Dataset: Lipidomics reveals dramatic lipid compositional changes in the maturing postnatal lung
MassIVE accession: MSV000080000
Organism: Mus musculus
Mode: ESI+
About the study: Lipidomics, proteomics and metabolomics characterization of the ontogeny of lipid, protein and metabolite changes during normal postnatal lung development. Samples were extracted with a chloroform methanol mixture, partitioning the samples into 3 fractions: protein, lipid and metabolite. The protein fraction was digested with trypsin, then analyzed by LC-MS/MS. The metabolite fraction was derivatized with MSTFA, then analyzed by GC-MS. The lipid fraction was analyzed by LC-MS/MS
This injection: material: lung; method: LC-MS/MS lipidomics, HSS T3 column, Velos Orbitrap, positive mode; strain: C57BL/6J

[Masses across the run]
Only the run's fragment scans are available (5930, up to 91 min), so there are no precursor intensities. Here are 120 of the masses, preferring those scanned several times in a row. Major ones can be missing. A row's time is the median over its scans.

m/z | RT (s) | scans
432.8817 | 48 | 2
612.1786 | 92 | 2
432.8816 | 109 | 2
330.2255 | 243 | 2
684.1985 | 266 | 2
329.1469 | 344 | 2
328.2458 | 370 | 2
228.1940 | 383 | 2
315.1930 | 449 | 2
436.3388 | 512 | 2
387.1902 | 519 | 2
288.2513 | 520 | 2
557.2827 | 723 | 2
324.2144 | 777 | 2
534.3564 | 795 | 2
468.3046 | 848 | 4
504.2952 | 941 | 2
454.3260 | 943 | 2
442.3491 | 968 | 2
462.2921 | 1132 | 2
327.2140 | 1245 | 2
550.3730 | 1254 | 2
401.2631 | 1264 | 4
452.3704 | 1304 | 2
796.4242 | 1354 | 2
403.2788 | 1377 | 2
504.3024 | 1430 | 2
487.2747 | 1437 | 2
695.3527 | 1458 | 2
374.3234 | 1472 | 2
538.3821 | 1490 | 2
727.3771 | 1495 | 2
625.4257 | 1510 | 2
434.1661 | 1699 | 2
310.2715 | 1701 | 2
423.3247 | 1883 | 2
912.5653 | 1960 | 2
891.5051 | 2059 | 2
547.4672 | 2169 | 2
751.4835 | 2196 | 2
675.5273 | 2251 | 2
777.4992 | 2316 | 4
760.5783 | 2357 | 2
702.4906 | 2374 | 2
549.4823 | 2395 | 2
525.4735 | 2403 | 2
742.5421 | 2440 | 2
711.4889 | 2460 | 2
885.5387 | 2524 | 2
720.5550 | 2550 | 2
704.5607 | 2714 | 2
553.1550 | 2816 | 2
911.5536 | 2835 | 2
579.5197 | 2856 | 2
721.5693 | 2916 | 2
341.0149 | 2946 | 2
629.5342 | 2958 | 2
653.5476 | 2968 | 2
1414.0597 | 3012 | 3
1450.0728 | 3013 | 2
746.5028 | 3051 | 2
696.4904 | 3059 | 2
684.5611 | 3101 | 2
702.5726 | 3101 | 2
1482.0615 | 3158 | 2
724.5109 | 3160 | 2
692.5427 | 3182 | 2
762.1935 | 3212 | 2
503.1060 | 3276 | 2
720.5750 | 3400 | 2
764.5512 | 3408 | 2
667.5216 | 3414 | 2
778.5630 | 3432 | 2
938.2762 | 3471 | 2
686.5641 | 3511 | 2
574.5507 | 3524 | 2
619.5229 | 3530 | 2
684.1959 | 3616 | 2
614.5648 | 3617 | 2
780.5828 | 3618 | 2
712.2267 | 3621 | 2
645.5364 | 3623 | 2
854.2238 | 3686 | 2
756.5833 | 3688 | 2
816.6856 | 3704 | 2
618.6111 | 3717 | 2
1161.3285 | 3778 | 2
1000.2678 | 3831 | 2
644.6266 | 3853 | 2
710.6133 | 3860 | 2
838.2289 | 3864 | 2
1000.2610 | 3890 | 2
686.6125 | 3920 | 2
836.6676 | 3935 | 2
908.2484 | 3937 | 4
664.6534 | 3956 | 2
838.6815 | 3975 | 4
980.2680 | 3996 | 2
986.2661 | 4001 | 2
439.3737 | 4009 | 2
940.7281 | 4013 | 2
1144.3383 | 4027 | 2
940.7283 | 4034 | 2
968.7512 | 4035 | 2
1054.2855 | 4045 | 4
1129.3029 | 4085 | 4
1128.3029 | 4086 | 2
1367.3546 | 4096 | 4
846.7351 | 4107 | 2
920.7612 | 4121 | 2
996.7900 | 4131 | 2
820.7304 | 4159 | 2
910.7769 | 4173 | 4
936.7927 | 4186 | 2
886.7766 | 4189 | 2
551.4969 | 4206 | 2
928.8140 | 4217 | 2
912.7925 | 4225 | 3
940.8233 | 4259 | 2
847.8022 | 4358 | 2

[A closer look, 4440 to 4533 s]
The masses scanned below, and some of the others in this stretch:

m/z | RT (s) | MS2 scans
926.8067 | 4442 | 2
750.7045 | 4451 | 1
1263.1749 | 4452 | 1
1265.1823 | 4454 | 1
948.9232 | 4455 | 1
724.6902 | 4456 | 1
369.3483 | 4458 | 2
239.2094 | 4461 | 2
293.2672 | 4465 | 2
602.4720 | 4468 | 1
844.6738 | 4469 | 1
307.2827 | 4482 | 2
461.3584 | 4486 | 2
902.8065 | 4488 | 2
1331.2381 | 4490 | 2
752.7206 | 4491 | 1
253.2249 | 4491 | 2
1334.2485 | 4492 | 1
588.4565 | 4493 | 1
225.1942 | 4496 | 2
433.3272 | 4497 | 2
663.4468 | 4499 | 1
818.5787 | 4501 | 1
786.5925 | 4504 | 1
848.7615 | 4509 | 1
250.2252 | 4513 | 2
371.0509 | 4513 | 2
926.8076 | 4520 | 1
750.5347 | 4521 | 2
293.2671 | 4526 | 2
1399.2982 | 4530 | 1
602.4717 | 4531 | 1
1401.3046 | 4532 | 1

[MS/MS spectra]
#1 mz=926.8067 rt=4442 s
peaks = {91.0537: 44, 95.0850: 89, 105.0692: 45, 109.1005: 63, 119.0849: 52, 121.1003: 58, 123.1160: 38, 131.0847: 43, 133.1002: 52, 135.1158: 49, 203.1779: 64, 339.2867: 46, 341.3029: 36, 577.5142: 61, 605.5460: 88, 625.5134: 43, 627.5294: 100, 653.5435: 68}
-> [M+NH4]+ of TG 56:5, C59H104O6 (rule-based lipid annotation). Sum composition; the individual chains are not resolved.
Peaks: 91.0537 = C7H7+; 95.0850 = C7H11+; 105.0692 = C8H9+; 109.1005 = C8H13+; 119.0849 = C9H11+; 121.1003 = C9H13+; 123.1160 = C9H15+; 131.0847 = C10H11+; 133.1002 = C10H13+; 135.1158 = C10H15+; 203.1779 = C15H23+; 339.2867 = C21H39O3+; 341.3029 = C21H41O3+; 577.5142 = C37H69O4+; 605.5460 = C39H73O4+; 625.5134 = C41H69O4+; 627.5294 = C41H71O4+; 653.5435 = C43H73O4+

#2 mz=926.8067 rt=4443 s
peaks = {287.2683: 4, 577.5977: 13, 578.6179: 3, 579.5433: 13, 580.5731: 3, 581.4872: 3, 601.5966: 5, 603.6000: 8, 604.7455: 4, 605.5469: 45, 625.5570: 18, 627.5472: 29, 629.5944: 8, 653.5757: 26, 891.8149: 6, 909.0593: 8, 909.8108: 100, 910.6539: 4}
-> Best ion formula, uncertain: C59H108NO6+. (p = 0.77). Likely class: Glycerolipids.
Peaks: 579.5433 = C41H71O+; 605.5469 = C39H73O4+; 909.8108 = C59H107NO5+•

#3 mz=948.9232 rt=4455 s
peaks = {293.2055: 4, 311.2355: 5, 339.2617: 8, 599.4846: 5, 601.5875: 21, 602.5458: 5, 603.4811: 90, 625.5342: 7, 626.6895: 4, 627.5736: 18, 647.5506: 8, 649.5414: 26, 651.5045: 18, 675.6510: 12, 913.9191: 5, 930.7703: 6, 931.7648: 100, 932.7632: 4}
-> Best ion formula, uncertain: C61H122NO5+. Much of the strong signal is not assigned to this ion.

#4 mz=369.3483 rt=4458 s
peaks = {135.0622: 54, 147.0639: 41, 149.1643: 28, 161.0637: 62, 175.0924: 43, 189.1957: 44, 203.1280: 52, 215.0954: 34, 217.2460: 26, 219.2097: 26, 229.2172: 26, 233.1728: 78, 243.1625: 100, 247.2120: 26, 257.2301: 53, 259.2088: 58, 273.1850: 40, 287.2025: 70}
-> Ion formula C27H45+; adduct and structure open. A better scan would help confirm this. Much of the strong signal is not assigned to this ion.

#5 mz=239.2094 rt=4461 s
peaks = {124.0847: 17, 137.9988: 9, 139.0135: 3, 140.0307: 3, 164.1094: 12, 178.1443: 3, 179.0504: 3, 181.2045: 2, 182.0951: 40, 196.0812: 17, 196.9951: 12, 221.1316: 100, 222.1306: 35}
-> Ion formula C14H27N2O+; adduct and structure open. A better scan would help confirm this. Much of the strong signal is not assigned to this ion.

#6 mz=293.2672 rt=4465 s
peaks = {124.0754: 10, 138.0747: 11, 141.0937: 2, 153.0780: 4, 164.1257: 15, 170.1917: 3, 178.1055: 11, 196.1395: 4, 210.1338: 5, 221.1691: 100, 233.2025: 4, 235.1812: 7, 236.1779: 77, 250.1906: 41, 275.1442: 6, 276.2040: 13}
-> Ion formula C17H33N4+; adduct and structure open. A better scan would help confirm this. Much of the strong signal is not assigned to this ion.

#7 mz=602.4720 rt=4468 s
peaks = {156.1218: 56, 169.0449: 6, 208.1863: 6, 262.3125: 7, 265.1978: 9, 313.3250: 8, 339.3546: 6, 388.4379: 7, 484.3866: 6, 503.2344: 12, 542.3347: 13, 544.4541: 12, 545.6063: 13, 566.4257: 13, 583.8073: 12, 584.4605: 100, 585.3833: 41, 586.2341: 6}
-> Best ion formula, uncertain: C37H64NO5+.

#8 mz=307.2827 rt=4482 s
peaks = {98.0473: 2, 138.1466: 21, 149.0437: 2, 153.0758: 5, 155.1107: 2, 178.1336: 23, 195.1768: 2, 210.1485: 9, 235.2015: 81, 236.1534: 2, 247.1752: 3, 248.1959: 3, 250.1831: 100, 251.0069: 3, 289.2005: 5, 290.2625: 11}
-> Ion formula C18H35N4+; adduct and structure open. A better scan would help confirm this. Much of the strong signal is not assigned to this ion.

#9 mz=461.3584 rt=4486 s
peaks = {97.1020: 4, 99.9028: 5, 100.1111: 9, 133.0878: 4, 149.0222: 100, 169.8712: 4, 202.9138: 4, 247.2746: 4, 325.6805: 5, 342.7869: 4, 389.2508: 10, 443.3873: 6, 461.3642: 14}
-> Likely formula C29H48O4 ([M+H]+, ion C29H49O4+). (p = 0.77). Likely class: Benzene and substituted derivatives.
Candidates for C29H48O4 [M+H]+, with the chance of each: 20% 1-O-decyl 2-O-undecyl benzene-1,2-dicarboxylate, CCCCCCCCCCCOC(=O)c1ccccc1C(=O)OCCCCCCCCCC; 7% 2-henicosoxycarbonylbenzoic acid, CCCCCCCCCCCCCCCCCCCCCOC(=O)c1ccccc1C(=O)O; 73% none of these
Peaks: 149.0222 = C8H5O3+; 461.3642 = C29H49O4+ precursor

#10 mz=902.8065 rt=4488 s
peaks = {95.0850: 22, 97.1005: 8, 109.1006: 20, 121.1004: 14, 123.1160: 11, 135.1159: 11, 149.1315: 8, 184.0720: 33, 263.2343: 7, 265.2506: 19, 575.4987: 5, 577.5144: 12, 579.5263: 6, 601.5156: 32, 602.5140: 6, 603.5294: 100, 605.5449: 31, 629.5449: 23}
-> Level 3: TG 54:3 | C57H104O6 | [M+NH4]+.
Peaks: 95.0850 = C7H11+; 97.1005 = C7H13+; 109.1006 = C8H13+; 121.1004 = C9H13+; 123.1160 = C9H15+; 135.1159 = C10H15+; 149.1315 = C11H17+; 263.2343 = C18H31O+; 265.2506 = C18H33O+; 575.4987 = C37H67O4+; 577.5144 = C37H69O4+; 601.5156 = C39H69O4+; 603.5294 = C39H71O4+; 605.5449 = C39H73O4+; 629.5449 = C41H73O4+

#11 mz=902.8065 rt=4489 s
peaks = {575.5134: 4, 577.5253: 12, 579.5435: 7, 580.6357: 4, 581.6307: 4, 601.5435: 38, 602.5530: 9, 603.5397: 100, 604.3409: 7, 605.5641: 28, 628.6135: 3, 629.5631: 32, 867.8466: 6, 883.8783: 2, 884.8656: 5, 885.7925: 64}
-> Ion formula C57H108NO6+; adduct and structure open.

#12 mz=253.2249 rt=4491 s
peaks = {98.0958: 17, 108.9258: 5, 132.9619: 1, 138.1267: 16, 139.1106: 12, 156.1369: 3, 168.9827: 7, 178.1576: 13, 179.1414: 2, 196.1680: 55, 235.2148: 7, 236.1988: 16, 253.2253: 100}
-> Ion formula C15H29N2O+; adduct and structure open. (p = 0.99).
Peaks: 98.0958 = C6H12N+ loss of C9H17NO; 138.1267 = C9H16N+ loss of C6H13NO; 139.1106 = C9H15O+ loss of C6H14N2; 156.1369 = C9H18NO+ loss of C6H11N; 178.1576 = C12H20N+ loss of C3H9NO; 179.1414 = C12H19O+ loss of C3H10N2; 196.1680 = C12H22NO+ loss of C3H7N; 235.2148 = C15H27N2+ loss of H2O; 236.1988 = C15H26NO+ loss of NH3; 253.2253 = C15H29N2O+ precursor

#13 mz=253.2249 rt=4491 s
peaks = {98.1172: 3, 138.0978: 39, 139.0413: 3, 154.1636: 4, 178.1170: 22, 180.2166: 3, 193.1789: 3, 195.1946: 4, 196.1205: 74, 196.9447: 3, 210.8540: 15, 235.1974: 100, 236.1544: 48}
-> Ion formula C15H29N2O+; adduct and structure open. A better scan would help confirm this. Much of the strong signal is not assigned to this ion.

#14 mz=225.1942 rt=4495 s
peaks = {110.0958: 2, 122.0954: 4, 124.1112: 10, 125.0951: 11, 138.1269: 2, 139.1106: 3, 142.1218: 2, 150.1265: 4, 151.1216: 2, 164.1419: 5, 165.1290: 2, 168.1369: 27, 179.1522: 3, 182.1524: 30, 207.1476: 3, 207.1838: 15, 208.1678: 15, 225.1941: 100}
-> Likely formula C13H24N2O ([M+H]+, ion C13H25N2O+). (p = 0.79).
Peaks: 110.0958 = C7H12N+ loss of C6H13NO; 122.0954 = C8H12N+ loss of C5H13NO; 124.1112 = C8H14N+ loss of C5H11NO; 125.0951 = C8H13O+ loss of C5H12N2; 138.1269 = C9H16N+ loss of C4H9NO; 139.1106 = C9H15O+ loss of C4H10N2; 142.1218 = C8H16NO+ loss of C5H9N; 150.1265 = C10H16N+ loss of C3H9NO; 151.1216 = C9H15N2+ loss of C4H10O; 164.1419 = C11H18N+ loss of C2H7NO; 168.1369 = C10H18NO+ loss of C3H7N; 179.1522 = C11H19N2+ loss of C2H6O; 182.1524 = C11H20NO+ loss of C2H5N; 207.1838 = C13H23N2+ loss of H2O; 208.1678 = C13H22NO+ loss of NH3; 225.1941 = C13H25N2O+ precursor

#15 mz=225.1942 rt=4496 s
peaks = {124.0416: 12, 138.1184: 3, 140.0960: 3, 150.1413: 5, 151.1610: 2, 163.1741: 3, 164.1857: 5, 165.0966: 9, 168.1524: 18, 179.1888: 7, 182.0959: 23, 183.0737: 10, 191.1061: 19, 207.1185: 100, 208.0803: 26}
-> Ion formula C13H25N2O+; adduct and structure open. A better scan would help confirm this. Much of the strong signal is not assigned to this ion.

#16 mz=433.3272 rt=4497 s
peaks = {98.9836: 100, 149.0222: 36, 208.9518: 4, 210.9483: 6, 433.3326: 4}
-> Best ion formula, uncertain: C27H45O4+. Much of the strong signal is not assigned to this ion.

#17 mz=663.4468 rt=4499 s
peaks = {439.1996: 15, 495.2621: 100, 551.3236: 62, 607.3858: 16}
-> Likely Tris(2,4-di-tert-butylphenyl)phosphate, CC(C)(C)c1ccc(OP(=O)(Oc2ccc(C(C)(C)C)cc2C(C)(C)C)Oc2ccc(C(C)(C)C)cc2C(C)(C)C)c(C(C)(C)C)c1 or a close isomer (C42H63O4P, [M+H]+). (p = 0.75). Likely class: Organic phosphoric acids and derivatives.
Candidates for C42H63O4P [M+H]+, with the chance of each: 40% Tris(2,4-di-tert-butylphenyl)phosphate, CC(C)(C)c1ccc(OP(=O)(Oc2ccc(C(C)(C)C)cc2C(C)(C)C)Oc2ccc(C(C)(C)C)cc2C(C)(C)C)c(C(C)(C)C)c1; 4% tris(3,5-ditert-butylphenyl) phosphate, CC(C)(C)c1cc(OP(=O)(Oc2cc(C(C)(C)C)cc(C(C)(C)C)c2)Oc2cc(C(C)(C)C)cc(C(C)(C)C)c2)cc(C(C)(C)C)c1; 56% none of these
Peaks: 439.1996 = C26H32O4P+; 495.2621 = C30H40O4P+ loss of C12H24; 551.3236 = C34H48O4P+ loss of C8H16; 607.3858 = C38H56O4P+ loss of C4H8

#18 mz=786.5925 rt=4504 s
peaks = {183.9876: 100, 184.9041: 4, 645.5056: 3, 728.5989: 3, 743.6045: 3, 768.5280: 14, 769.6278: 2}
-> Best ion formula, uncertain: C44H85NO8P+. A better scan would help confirm this.

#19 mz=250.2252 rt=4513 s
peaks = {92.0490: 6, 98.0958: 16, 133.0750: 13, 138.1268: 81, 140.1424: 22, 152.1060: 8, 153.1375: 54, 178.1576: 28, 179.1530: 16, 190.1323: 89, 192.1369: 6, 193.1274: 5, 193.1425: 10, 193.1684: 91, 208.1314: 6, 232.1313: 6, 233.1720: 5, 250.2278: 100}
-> Low-mass fragments fit 153.1375 C9H17N2+, 140.1424 C9H18N+, 138.1268 C9H16N+, 98.0958 C6H12N+.

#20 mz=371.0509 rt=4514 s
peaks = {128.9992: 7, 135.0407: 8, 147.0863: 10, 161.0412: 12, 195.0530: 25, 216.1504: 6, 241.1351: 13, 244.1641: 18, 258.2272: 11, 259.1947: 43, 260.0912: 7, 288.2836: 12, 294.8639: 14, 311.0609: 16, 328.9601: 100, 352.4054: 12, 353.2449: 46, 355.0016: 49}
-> Reads as metal adduct ion. A better scan would help confirm this. (p = 0.76)

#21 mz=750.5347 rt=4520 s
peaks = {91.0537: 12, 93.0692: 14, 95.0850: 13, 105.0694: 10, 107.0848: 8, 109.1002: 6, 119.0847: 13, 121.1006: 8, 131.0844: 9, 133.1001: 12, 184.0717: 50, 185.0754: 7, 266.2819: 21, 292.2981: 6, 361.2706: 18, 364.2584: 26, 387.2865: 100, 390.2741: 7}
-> Ion formula C43H77NO7P+; adduct and structure open. (p = 1.00). Likely class: Glycerophospholipids.
Peaks: 91.0537 = C7H7+; 93.0692 = C7H9+; 95.0850 = C7H11+; 105.0694 = C8H9+; 107.0848 = C8H11+; 109.1002 = C8H13+; 119.0847 = C9H11+; 121.1006 = C9H13+; 131.0844 = C10H11+; 133.1001 = C10H13+; 184.0717 = C5H15NO4P+; 266.2819 = C18H36N+; 292.2981 = C20H38N+; 361.2706 = C23H37O3+; 364.2584 = C18H39NO4P+; 387.2865 = C25H39O3+; 390.2741 = C20H41NO4P+

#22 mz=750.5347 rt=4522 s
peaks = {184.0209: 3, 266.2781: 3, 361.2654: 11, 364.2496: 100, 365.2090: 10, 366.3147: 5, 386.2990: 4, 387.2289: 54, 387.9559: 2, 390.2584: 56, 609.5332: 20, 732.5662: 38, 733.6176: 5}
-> Ion formula C43H77NO7P+; adduct and structure open. (p = 0.96). Likely class: Glycerophospholipids. A better scan would help confirm this.
Peaks: 365.2090 = C24H29O3+; 366.3147 = C26H40N+; 387.2289 = C27H31O2+; 609.5332 = C38H74O3P+ loss of C5H3NO4

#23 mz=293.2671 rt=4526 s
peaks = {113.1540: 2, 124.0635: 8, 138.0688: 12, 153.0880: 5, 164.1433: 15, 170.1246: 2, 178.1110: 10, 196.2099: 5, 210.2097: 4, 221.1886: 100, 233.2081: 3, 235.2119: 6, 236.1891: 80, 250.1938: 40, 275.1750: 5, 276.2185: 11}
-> Ion formula C17H33N4+; adduct and structure open. A better scan would help confirm this. Much of the strong signal is not assigned to this ion.

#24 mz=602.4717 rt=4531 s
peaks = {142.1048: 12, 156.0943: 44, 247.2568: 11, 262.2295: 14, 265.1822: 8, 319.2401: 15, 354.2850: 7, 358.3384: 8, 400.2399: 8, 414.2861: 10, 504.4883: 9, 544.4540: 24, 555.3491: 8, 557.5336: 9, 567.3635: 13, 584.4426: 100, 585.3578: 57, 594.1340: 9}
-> Best ion formula, uncertain: C37H64NO5+. A better scan would help confirm this.

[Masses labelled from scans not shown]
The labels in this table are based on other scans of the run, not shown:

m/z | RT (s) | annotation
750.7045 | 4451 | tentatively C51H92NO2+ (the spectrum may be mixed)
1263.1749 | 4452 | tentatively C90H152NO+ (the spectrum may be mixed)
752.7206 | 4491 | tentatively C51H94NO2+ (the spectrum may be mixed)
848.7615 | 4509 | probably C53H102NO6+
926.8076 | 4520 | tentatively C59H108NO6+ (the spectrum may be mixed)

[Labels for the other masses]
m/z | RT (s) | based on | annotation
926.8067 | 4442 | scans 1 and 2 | TG 56:5, C59H104O6 [M+NH4]+
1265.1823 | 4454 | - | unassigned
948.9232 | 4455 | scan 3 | tentatively C61H122NO5+ (the spectrum may be mixed)
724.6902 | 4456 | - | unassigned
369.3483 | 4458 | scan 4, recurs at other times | probably C27H45+ (the spectrum may be mixed) (perhaps background, or a peak's tail)
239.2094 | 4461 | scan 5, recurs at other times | probably C14H27N2O+ (the spectrum may be mixed) (perhaps background, or a peak's tail)
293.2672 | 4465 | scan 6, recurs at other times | probably C17H33N4+ (the spectrum may be mixed) (perhaps background, or a peak's tail)
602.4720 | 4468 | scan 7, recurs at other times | tentatively C37H64NO5+ (perhaps background, or a peak's tail)
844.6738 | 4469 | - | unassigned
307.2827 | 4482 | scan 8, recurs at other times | probably C18H35N4+ (the spectrum may be mixed) (perhaps background, or a peak's tail)
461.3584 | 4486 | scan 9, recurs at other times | probably C29H48O4 [M+H]+ (perhaps background, or a peak's tail)
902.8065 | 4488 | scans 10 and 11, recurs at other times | TG 54:3, C57H104O6 [M+NH4]+ (perhaps background, or a peak's tail)
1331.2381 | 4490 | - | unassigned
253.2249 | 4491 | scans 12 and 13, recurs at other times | C15H29N2O+ (perhaps background, or a peak's tail)
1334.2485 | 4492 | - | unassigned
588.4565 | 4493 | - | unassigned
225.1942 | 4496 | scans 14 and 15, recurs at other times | probably C13H24N2O [M+H]+ (perhaps background, or a peak's tail)
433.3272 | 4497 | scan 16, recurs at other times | tentatively C27H45O4+ (the spectrum may be mixed) (perhaps background, or a peak's tail)
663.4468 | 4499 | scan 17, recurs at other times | likely Tris(2,4-di-tert-butylphenyl)phosphate or an isomer, C42H63O4P [M+H]+, usually a lab contaminant (perhaps background, or a peak's tail)
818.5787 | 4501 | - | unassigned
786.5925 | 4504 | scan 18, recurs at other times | tentatively C44H85NO8P+ (perhaps background, or a peak's tail)
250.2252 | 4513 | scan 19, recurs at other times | unassigned (perhaps background, or a peak's tail)
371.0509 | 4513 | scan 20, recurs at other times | probably a metal adduct ion (perhaps background, or a peak's tail)
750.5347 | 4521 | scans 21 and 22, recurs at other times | C43H77NO7P+ (perhaps background, or a peak's tail)
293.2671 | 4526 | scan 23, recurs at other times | probably C17H33N4+ (the spectrum may be mixed) (perhaps background, or a peak's tail)
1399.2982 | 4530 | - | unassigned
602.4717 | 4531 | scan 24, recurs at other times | tentatively C37H64NO5+ (perhaps background, or a peak's tail)
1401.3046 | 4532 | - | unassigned